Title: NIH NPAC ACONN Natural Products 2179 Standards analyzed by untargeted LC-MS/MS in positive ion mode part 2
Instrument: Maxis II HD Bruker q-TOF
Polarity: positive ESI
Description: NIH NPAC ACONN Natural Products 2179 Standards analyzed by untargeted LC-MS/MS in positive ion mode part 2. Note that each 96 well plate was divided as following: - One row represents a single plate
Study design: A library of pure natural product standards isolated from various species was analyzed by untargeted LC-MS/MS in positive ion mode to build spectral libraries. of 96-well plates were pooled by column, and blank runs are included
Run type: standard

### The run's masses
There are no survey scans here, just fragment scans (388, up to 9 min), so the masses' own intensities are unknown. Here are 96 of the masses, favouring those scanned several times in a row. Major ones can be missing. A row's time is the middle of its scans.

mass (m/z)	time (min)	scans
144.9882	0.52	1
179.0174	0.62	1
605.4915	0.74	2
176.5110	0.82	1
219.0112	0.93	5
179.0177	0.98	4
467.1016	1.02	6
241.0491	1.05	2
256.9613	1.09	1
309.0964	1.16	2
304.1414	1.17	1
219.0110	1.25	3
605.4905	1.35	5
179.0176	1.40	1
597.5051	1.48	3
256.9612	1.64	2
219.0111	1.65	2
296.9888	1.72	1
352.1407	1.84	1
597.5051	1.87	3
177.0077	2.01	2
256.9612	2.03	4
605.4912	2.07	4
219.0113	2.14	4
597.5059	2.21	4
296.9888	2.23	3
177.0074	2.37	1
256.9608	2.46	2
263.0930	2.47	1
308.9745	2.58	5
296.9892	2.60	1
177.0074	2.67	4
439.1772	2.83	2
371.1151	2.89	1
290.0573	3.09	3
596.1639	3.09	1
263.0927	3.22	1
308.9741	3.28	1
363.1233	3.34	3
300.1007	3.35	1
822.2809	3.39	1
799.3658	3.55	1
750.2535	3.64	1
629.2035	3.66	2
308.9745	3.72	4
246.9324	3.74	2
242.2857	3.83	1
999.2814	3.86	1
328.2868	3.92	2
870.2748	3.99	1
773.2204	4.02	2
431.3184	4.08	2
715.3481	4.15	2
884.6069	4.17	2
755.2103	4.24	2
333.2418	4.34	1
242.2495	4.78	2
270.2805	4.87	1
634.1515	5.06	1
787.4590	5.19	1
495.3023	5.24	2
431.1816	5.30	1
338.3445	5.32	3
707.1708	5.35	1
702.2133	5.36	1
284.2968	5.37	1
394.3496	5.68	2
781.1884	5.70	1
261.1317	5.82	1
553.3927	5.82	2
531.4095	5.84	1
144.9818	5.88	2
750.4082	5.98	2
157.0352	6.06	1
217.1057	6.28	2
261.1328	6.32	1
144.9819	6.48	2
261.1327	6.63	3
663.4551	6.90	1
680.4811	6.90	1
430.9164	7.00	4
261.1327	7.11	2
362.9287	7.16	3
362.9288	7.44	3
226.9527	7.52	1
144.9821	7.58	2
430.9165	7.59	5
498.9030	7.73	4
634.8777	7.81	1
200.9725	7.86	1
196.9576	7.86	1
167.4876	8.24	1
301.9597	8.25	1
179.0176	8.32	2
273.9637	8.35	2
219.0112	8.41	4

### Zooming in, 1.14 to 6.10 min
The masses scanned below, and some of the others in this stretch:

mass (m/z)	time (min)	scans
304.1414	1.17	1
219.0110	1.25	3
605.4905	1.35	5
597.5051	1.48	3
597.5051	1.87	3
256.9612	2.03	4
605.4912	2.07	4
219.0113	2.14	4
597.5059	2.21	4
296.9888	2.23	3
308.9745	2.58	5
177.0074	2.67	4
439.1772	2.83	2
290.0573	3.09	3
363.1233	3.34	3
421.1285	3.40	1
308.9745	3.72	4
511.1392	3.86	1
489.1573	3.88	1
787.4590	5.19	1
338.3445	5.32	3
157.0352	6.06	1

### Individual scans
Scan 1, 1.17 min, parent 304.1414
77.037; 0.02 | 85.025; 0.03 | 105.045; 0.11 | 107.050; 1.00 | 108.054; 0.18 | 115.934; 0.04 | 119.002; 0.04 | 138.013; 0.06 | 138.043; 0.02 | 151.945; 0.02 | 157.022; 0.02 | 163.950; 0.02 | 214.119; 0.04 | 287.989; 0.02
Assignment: C13H22NO7+; most likely C13H18O7 as [M+NH4]+. No structure assigned. Likely class: Organooxygen compounds.
Ranked candidates for C13H18O7 [M+NH4]+:
  Salicin, OCc1ccccc1OC1OC(CO)C(O)C(O)C1O: 0.25
  2-hydroxybenzyl beta-d-glucopyranoside, OCC1OC(OCc2ccccc2O)C(O)C(O)C1O: 0.03
  OCc1ccccc1OC1C(CO)OC(O)C(O)C1O: 0.03
  none of these: 0.69

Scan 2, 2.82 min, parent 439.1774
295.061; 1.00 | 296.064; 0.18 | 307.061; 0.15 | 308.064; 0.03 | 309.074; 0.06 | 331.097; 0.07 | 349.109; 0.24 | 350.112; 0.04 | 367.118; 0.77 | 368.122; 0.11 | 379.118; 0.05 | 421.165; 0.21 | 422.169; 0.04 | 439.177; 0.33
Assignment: C25H27O7+; most likely C25H26O7 as [M+H]+. No structure assigned. Likely class: Isoflavonoids.

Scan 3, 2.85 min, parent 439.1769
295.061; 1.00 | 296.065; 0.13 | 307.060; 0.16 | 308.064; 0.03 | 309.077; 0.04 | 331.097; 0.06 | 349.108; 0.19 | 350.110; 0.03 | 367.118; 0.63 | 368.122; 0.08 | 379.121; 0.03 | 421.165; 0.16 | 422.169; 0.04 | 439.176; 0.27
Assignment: C25H27O7+; most likely C25H26O7 as [M+H]+. No structure assigned. Likely class: Isoflavonoids.

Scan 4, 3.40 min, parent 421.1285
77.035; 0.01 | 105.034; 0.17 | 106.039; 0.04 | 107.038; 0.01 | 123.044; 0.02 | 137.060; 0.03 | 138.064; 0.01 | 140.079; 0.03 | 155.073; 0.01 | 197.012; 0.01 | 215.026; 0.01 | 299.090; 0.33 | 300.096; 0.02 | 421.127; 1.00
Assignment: C22H22NaO7+; most likely C22H22O7 as [M+Na]+. No structure assigned. Likely class: Benzene and substituted derivatives.
Ranked candidates for C22H22O7 [M+Na]+:
  COC1C=C(COC(=O)c2ccccc2)C(O)C(OC(=O)c2ccccc2)C1O: 0.20
  COC1C=CC(OC(=O)c2ccccc2)C(O)C1(O)COC(=O)c1ccccc1: 0.05
  COC1C(OC(=O)c2ccccc2)C=CC(O)C1(O)COC(=O)c1ccccc1: 0.04
  none of these: 0.71

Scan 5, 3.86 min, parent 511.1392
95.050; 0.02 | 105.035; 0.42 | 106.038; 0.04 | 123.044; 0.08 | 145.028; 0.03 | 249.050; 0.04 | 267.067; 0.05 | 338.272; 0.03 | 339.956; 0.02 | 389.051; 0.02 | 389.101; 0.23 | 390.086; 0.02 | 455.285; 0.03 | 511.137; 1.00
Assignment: C28H24NaO8+; most likely C28H24O8 as [M+Na]+. No structure assigned. Likely class: Benzene and substituted derivatives.
Ranked candidates for C28H24O8 [M+Na]+:
  O=C(OCC1=CC(OC(=O)c2ccccc2)C(O)C(OC(=O)c2ccccc2)C1O)c1ccccc1: 0.23
  O=C(OCC1=CC(O)C(O)C(OC(=O)c2ccccc2)C1OC(=O)c1ccccc1)c1ccccc1: 0.12
  O=C(OCC1=CC(OC(=O)c2ccccc2)C(OC(=O)c2ccccc2)C(O)C1O)c1ccccc1: 0.09
  O=C(OCC(OC(=O)c1ccccc1)C1C(=O)CC(O)C1OC(=O)c1ccccc1)c1ccccc1: 0.03
  none of these: 0.53

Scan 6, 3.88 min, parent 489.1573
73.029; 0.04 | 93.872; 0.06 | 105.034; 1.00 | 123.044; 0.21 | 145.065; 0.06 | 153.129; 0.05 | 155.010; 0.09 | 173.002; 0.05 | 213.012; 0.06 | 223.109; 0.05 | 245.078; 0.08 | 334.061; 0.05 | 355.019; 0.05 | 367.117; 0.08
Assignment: Elutes with scan 5, and together they fit one molecule, C28H24O8, as [M+Na]+ there and [M+H]+ here. The ion is then C28H25O8+.

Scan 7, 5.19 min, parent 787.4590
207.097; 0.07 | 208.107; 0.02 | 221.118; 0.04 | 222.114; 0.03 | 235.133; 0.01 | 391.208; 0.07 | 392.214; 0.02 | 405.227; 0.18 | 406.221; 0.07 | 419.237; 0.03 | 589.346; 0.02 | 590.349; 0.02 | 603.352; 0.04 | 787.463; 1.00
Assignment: Ion formula C42H68NaO12+; adduct and structure open.

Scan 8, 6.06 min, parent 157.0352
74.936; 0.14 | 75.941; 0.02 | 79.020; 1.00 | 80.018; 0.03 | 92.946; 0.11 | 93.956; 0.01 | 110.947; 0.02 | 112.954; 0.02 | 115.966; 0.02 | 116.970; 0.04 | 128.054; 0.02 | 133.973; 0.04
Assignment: Ion formula C4H13O2S2+; adduct and structure open.

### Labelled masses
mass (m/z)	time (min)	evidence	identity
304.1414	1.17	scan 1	probably C13H18O7 [M+NH4]+
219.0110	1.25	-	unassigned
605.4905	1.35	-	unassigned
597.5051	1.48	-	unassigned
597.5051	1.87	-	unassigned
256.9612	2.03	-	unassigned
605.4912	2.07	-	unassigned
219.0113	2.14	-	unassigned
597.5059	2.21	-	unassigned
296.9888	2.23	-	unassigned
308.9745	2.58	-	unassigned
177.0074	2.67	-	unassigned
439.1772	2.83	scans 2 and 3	probably C25H26O7 [M+H]+
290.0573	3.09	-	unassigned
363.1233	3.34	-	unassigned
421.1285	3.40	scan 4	probably C22H22O7 [M+Na]+
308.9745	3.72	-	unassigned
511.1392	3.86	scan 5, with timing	probably [M+Na]+ of the molecule that gives 489.1573 (C28H24O8)
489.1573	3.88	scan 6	probably C28H24O8 [M+H]+
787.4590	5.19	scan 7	C42H68NaO12+
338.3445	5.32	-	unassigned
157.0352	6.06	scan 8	C4H13O2S2+

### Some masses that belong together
- At 3.88 min, 2 masses probably come from one molecule, C28H24O8: 489.1573 [M+H]+ and 511.1392 [M+Na]+.